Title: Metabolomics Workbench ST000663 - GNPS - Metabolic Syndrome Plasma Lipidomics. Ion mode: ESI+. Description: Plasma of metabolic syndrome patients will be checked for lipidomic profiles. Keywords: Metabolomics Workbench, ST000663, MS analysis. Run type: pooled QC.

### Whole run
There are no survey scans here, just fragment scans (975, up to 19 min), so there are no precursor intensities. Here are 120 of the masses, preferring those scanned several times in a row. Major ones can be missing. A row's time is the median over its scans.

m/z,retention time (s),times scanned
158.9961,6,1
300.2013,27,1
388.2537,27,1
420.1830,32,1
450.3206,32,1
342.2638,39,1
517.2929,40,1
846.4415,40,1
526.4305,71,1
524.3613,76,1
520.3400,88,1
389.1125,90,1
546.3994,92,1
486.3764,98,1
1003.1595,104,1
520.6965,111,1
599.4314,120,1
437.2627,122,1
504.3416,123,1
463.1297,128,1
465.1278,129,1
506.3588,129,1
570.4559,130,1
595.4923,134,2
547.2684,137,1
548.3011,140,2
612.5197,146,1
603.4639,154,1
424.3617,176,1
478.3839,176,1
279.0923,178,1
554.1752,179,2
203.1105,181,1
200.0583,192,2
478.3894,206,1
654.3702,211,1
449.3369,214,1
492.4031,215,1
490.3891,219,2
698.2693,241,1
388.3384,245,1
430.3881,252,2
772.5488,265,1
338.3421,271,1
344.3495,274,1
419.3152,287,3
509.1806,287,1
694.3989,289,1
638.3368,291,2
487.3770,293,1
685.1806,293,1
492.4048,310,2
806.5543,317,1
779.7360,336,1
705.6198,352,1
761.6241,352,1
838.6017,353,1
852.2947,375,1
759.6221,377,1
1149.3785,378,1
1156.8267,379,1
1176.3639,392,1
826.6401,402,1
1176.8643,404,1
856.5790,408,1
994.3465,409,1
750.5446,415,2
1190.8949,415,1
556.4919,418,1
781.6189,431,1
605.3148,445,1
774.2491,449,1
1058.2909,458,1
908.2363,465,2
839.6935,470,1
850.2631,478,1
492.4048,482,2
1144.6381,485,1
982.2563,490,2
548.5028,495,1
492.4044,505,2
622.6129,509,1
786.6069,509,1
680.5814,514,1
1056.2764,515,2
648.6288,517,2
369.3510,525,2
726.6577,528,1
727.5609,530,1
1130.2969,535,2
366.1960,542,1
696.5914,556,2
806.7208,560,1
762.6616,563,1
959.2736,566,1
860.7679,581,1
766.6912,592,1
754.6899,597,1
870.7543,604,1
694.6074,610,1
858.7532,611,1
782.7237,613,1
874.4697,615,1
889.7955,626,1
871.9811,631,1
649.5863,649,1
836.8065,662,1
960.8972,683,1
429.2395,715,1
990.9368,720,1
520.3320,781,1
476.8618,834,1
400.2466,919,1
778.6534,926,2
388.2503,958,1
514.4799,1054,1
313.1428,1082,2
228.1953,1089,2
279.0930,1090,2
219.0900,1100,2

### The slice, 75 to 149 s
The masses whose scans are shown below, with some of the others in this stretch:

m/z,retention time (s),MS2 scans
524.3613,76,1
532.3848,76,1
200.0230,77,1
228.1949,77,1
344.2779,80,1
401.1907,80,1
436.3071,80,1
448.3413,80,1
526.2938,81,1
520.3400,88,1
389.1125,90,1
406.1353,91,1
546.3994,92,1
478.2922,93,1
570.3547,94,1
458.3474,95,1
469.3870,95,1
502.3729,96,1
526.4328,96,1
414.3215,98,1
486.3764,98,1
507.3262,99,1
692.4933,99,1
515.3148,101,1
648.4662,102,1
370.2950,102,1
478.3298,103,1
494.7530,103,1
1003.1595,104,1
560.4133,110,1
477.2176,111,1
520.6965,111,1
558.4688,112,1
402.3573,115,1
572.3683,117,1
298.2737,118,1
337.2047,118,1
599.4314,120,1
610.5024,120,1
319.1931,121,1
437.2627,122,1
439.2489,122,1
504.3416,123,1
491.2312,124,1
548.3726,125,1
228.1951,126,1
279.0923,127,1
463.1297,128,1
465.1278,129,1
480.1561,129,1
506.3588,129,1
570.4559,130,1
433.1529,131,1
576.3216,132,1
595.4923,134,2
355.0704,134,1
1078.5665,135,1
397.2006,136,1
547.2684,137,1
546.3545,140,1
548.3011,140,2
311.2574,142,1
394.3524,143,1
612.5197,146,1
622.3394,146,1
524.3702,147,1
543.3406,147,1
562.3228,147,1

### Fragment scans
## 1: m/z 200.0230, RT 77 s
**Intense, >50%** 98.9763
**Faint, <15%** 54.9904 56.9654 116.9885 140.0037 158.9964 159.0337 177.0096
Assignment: Probably not a sample metabolite as such: calcium adduct ion, CaC6H10NO4+. Estimated probability 0.80.

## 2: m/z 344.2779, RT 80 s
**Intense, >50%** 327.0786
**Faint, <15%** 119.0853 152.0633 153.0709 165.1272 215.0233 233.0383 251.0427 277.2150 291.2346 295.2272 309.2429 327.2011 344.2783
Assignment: Tentative composition C19H38NO4+. The call may need more than this one scan. Some main peaks are unassigned, so the spectrum may be mixed.

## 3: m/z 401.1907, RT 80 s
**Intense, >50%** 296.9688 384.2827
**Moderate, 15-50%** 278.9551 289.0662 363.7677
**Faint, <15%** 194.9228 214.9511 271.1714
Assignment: Tentative composition C21H30NaO6+. This scan alone may not settle the call.

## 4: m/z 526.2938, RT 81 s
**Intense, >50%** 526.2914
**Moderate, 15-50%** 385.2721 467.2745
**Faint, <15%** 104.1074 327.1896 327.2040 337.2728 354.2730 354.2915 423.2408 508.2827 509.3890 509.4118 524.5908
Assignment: Level 3: LPE 22:6 | C27H44NO7P | [M+H]+.
Assigned peaks: m/z 337.2728 C21H37O3+ (C6H8NO4P lost) | m/z 508.2827 C27H43NO6P+ (H2O lost) | m/z 526.2914 C27H45NO7P+ (precursor)

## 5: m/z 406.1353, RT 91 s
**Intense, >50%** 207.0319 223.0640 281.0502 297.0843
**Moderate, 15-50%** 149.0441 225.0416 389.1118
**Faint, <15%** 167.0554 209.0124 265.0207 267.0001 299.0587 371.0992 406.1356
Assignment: Likely siloxane background ion. Estimated probability 0.95.

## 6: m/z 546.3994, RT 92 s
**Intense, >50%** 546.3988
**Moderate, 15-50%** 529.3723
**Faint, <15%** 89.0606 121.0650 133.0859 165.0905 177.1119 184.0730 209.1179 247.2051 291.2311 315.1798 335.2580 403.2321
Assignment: Ion C29H56NO8+, likely [M+NH4]+ of C29H52O8; structure open. Estimated probability 0.99. Class: Benzene and substituted derivatives.
Assigned peaks: m/z 121.0650 C8H9O+ | m/z 165.0905 C10H13O2+ | m/z 209.1179 C12H17O3+ | m/z 247.2051 C17H27O+ | m/z 291.2311 C19H31O2+ | m/z 403.2321 C20H35O8+ (C9H21N lost) | m/z 529.3723 C29H53O8+ (NH3 lost) | m/z 546.3988 C29H56NO8+ (precursor)
Possible structures for C29H52O8 [M+NH4]+ (probability): CCCCCCC(C)(C)c1ccc(OCCOCCOCCOCCOCCOCCOCCO)cc1: 31% | CCCCCCCCCc1ccc(OCCOCCOCCOCCOCCOCCOCCO)cc1: 15% | CCC(C)CCC(CC)c1ccc(OCCOCCOCCOCCOCCOCCOCCO)cc1: 5% | CC(C)CCCCCCc1ccc(OCCOCCOCCOCCOCCOCCOCCO)cc1: 4% | none of these: 45%

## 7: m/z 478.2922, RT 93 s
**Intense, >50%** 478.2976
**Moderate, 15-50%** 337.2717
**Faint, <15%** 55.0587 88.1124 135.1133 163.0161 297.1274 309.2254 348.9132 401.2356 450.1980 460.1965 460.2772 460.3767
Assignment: Fragments are those of a lysophosphatidylethanolamine. Mass fits LPE 18:2, C23H44NO7P, as [M+H]+.
Assigned peaks: m/z 88.1124 C5H14N+ | m/z 163.0161 C5H8O4P+ | m/z 401.2356 C20H36NO5P+• | m/z 478.2976 C23H45NO7P+ (precursor)

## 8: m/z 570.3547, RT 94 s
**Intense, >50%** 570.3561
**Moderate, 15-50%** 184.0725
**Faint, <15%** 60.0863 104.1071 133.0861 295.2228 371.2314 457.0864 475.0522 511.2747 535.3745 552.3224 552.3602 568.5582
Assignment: Lipid: LPC 22:5 (C30H52NO7P, [M+H]+).
Assigned peaks: m/z 104.1071 C5H14NO+ | m/z 184.0725 C5H15NO4P+ | m/z 570.3561 C30H53NO7P+ (precursor)

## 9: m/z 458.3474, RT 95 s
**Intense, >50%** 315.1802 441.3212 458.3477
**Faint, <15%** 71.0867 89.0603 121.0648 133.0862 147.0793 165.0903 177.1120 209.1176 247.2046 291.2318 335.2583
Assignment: Ion C25H48NO6+, likely [M+NH4]+ of C25H44O6; structure open. Estimated probability 0.99. Class: Benzene and substituted derivatives.
Assigned peaks: m/z 121.0648 C8H9O+ | m/z 165.0903 C10H13O2+ | m/z 209.1176 C12H17O3+ | m/z 247.2046 C17H27O+ | m/z 315.1802 C16H27O6+ (C9H21N lost) | m/z 441.3212 C25H45O6+ (NH3 lost) | m/z 458.3477 C25H48NO6+ (precursor)
Possible structures for C25H44O6 [M+NH4]+ (probability): CCCCCCC(C)(C)c1ccc(OCCOCCOCCOCCOCCO)cc1: 50% | CCCCCCCCCc1ccc(OCCOCCOCCOCCOCCO)cc1: 6% | CCC(C)CCC(CC)c1ccc(OCCOCCOCCOCCOCCO)cc1: 4% | CCCCCC(C)(CC)c1ccc(OCCOCCOCCOCCOCCO)cc1: 4% | none of these: 36%

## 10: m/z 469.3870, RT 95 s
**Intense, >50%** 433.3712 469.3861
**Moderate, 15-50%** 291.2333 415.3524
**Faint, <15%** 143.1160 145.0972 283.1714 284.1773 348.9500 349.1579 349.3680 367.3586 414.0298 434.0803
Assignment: Tentative composition C28H53O5+. This scan alone may not settle the call.

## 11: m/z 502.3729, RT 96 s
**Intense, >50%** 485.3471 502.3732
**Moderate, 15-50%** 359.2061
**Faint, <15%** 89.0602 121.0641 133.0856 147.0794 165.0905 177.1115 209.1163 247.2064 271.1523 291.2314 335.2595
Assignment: Ion C27H52NO7+, likely [M+NH4]+ of C27H48O7; structure open. Estimated probability 0.90.
Assigned peaks: m/z 121.0641 C8H9O+ | m/z 165.0905 C10H13O2+ | m/z 209.1163 C12H17O3+ | m/z 247.2064 C17H27O+ | m/z 359.2061 C18H31O7+ (C9H21N lost) | m/z 485.3471 C27H49O7+ (NH3 lost) | m/z 502.3732 C27H52NO7+ (precursor)
Possible structures for C27H48O7 [M+NH4]+ (probability): CCCCCCC(C)(C)c1ccc(OCCOCCOCCOCCOCCOCCO)cc1: 13% | CCCCCCCCCc1ccc(OCCOCCOCCOCCOCCOCCO)cc1: 12% | none of these: 75%

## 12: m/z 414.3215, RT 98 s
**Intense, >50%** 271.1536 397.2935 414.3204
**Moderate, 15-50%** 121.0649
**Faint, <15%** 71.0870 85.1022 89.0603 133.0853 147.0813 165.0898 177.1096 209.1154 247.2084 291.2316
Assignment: Ion C23H44NO5+, likely [M+NH4]+ of C23H40O5; structure open. Estimated probability 0.95.
Assigned peaks: m/z 121.0649 C8H9O+ | m/z 271.1536 C14H23O5+ (C9H21N lost) | m/z 397.2935 C23H41O5+ (NH3 lost) | m/z 414.3204 C23H44NO5+ (precursor)

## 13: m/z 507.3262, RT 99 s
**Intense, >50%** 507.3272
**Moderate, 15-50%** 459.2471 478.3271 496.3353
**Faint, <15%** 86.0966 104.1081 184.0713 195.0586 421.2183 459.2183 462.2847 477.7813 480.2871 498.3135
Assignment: Appears at about the same time as scan 11, and the two masses fit one molecule, C27H48O7, as [M+NH4]+ there and [M+Na]+ here. That would make the ion C27H48NaO7+.

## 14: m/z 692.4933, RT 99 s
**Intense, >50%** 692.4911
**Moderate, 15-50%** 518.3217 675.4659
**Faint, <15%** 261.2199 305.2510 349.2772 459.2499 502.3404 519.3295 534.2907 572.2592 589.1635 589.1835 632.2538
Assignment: Neutral losses: NH3 to 675.4659.

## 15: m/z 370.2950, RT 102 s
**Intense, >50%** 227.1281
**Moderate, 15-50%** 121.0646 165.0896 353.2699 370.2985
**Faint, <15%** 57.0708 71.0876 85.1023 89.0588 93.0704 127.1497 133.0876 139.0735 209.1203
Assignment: Ion C21H40NO4+, likely [M+NH4]+ of C21H36O4; structure open. Estimated probability 0.99.
Assigned peaks: m/z 121.0646 C8H9O+ | m/z 227.1281 C12H19O4+ (C9H21N lost) | m/z 353.2699 C21H37O4+ (NH3 lost) | m/z 370.2985 C21H40NO4+ (precursor)
Possible structures for C21H36O4 [M+NH4]+ (probability): CCCCCCC(C)(C)c1ccc(OCCOCCOCCO)cc1: 43% | 2-[2-[2-(4-nonylphenoxy)ethoxy]ethoxy]ethanol, CCCCCCCCCc1ccc(OCCOCCOCCO)cc1: 3% | none of these: 54%

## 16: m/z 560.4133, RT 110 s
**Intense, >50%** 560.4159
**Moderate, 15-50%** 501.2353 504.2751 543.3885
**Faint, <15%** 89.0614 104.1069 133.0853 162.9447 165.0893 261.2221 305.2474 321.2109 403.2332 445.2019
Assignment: Ion C30H58NO8+, likely [M+NH4]+ of C30H54O8; structure open. Estimated probability 0.91.
Assigned peaks: m/z 261.2221 C18H29O+ | m/z 305.2474 C20H33O2+ | m/z 403.2332 C20H35O8+ (C10H23N lost) | m/z 543.3885 C30H55O8+ (NH3 lost) | m/z 560.4159 C30H58NO8+ (precursor)
Possible structures for C30H54O8 [M+NH4]+ (probability): CCCCCCCCCCc1ccc(OCCOCCOCCOCCOCCOCCOCCO)cc1 (in silico): 11% | CCCCCCCC(C)(C)c1ccc(OCCOCCOCCOCCOCCOCCOCCO)cc1 (in silico): 4% | none of these: 85%

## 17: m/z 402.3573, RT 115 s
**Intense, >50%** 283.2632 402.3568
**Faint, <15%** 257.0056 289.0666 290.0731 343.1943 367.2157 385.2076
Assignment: Tentative composition C23H48NO4+. Estimated probability 0.51.
Assigned peaks: m/z 283.2632 C18H35O2+ (C5H13NO2 lost) | m/z 402.3568 C23H48NO4+ (precursor)

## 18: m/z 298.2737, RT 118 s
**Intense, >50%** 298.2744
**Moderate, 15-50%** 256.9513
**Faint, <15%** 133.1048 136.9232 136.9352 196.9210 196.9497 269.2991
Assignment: The ion is C18H36NO2+.

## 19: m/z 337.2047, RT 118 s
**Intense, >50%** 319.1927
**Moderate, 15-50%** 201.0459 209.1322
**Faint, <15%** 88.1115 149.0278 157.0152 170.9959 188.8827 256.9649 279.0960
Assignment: Candidate ion formulas, none certain: C16H33O5S+ 0.13.

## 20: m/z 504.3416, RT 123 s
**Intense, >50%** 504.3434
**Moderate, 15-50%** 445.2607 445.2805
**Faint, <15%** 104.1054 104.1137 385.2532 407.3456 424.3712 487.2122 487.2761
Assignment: Tentative composition C24H52NNaO6P+. This scan alone may not settle the call.

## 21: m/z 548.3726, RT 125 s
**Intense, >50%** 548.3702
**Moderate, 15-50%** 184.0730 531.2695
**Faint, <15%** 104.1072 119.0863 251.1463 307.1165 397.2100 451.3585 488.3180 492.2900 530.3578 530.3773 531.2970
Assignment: [M+H]+ of LPC 20:2, C28H54NO7P (rule-based lipid annotation).
Assigned peaks: m/z 104.1072 C5H14NO+ | m/z 119.0863 C9H11+ | m/z 184.0730 C5H15NO4P+ | m/z 530.3578 C28H53NO6P+ (H2O lost) | m/z 548.3702 C28H55NO7P+ (precursor)

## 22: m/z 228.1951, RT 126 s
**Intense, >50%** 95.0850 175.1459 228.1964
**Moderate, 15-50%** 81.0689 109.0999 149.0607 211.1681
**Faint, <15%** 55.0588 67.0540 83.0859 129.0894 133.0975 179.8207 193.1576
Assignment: The ion is C13H26NO2+.

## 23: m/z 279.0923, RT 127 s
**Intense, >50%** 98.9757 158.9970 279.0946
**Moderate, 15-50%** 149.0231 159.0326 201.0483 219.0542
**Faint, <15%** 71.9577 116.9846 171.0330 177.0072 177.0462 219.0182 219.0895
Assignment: The ion is C18H16OP+. Some main peaks are unassigned, so the spectrum may be mixed.

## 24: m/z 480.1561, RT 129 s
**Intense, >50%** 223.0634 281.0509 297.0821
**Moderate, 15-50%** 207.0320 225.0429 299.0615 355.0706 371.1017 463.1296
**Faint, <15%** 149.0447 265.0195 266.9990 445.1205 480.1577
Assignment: Neutral losses: NH3 to 463.1296, H2O + NH3 to 445.1205.

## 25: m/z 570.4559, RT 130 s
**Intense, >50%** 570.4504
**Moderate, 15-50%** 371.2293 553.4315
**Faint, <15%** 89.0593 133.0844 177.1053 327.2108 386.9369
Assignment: Neutral losses: NH3 to 553.4315. Low-mass fragments fit 89.0593 C4H9O2+.

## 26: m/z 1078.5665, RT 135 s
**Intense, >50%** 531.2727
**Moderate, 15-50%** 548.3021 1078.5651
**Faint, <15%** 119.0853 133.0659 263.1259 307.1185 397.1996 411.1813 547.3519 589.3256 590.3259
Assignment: Tentative composition C66H80NO12+. Another ion of the same compound would help confirm this. Some main peaks are unassigned, so the spectrum may be mixed.

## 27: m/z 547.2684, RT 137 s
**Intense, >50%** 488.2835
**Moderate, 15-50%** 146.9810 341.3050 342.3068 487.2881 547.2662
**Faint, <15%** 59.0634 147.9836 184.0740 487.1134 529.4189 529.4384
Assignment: Tentative composition C25H45N2O7P2+. Another ion of the same compound would help confirm this.

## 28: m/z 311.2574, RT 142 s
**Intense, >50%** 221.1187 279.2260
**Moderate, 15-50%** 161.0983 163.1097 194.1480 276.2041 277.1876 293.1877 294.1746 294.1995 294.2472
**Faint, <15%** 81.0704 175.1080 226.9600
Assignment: Low-mass fragments fit 81.0704 C6H9+.

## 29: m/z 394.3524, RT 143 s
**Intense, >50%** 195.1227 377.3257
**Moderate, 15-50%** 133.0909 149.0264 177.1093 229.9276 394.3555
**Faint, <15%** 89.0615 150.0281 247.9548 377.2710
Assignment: Ion C21H48NO5+, likely [M+NH4]+ of C21H44O5; structure open. Estimated probability 0.92. Class: Organooxygen compounds.
Assigned peaks: m/z 195.1227 C8H19O5+ (C13H29N lost) | m/z 377.3257 C21H45O5+ (NH3 lost) | m/z 394.3555 C21H48NO5+ (precursor)
Possible structures for C21H44O5 [M+NH4]+ (probability): 2-[2-[2-(2-tridecoxyethoxy)ethoxy]ethoxy]ethanol, CCCCCCCCCCCCCOCCOCCOCCOCCO: 19% | 2-[2-[2-[2-(11-methyldodecoxy)ethoxy]ethoxy]ethoxy]ethanol, CC(C)CCCCCCCCCCOCCOCCOCCOCCO: 3% | none of these: 78%

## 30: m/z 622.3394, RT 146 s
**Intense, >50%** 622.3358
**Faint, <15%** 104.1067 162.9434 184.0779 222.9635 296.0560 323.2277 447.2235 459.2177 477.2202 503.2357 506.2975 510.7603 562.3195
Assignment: Neutral losses: C2H4O2 to 562.3195. Low-mass fragments fit 104.1067 C5H14NO+. Commonly read as 104.1067 (choline), though other structures fit.

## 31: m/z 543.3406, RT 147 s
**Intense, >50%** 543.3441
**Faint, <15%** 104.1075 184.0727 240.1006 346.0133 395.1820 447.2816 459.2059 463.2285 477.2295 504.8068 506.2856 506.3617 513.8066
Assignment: Low-mass fragments fit 104.1075 C5H14NO+. Commonly read as 104.1075 (choline), though other structures fit.

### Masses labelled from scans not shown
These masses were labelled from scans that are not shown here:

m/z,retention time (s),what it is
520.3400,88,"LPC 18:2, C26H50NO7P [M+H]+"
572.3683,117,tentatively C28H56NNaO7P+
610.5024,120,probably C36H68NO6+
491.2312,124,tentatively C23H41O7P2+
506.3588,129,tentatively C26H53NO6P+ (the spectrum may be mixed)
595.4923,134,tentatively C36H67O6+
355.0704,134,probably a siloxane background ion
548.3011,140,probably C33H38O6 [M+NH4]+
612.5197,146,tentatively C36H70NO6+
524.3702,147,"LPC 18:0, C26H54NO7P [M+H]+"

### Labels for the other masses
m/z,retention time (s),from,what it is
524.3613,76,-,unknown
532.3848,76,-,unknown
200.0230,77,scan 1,probably a calcium adduct ion
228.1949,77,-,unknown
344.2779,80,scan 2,tentatively C19H38NO4+ (the spectrum may be mixed)
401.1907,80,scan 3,tentatively C21H30NaO6+
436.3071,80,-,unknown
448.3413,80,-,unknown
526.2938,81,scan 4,"LPE 22:6, C27H44NO7P [M+H]+"
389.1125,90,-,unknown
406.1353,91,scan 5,probably a siloxane background ion
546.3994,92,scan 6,"probably C29H52O8 [M+NH4]+, in a PEG-type series, so probably a contaminant"
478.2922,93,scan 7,"LPE 18:2, C23H44NO7P [M+H]+"
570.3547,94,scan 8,"LPC 22:5, C30H52NO7P [M+H]+"
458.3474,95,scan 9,"probably C25H44O6 [M+NH4]+, in a PEG-type series, so probably a contaminant"
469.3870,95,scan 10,tentatively C28H53O5+
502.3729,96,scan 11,"probably C27H48O7 [M+NH4]+, in a PEG-type series, so probably a contaminant"
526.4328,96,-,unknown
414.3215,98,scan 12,"probably C23H40O5 [M+NH4]+, in a PEG-type series, so probably a contaminant"
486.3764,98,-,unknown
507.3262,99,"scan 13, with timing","probably [M+Na]+ of the molecule that gives 502.3729 (C27H48O7), in a PEG-type series, so probably a contaminant"
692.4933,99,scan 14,unknown
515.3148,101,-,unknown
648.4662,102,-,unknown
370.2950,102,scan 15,"probably C21H36O4 [M+NH4]+, in a PEG-type series, so probably a contaminant"
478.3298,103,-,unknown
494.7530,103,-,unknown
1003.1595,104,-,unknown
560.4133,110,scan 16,probably C30H54O8 [M+NH4]+
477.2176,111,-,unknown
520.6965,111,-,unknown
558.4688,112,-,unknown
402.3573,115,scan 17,tentatively C23H48NO4+
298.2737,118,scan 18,probably C18H36NO2+
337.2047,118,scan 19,unknown
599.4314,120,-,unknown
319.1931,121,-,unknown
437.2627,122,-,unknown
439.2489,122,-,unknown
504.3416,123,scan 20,tentatively C24H52NNaO6P+
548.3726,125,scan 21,"LPC 20:2, C28H54NO7P [M+H]+"
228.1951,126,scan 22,probably C13H26NO2+
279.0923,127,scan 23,probably C18H16OP+ (the spectrum may be mixed)
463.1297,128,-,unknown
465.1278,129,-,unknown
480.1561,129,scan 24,unknown
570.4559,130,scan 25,unknown
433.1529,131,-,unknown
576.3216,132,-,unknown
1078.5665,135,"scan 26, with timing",probably [2M+NH4]+ of the molecule that gives 548.3011 (C33H38O6)
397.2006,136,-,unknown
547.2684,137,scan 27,tentatively C25H45N2O7P2+
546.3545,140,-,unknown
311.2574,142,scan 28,unknown
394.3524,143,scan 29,probably C21H44O5 [M+NH4]+
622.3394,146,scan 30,unknown
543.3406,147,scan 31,unknown
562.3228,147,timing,probably [M+K]+ of the molecule that gives 524.3702 (LPC 18:0)

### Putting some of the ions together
- At 96 s, 2 masses probably come from one molecule, C27H48O7, in a PEG-type series, so probably a contaminant: 502.3729 [M+NH4]+ and 507.3262 [M+Na]+.
- At 140 s, 2 masses probably come from one molecule, C33H38O6: 548.3011 [M+NH4]+ and 1078.5665 [2M+NH4]+.
- At 147 s, 2 masses probably come from one molecule, LPC 18:0 (C26H54NO7P): 524.3702 [M+H]+ and 562.3228 [M+K]+.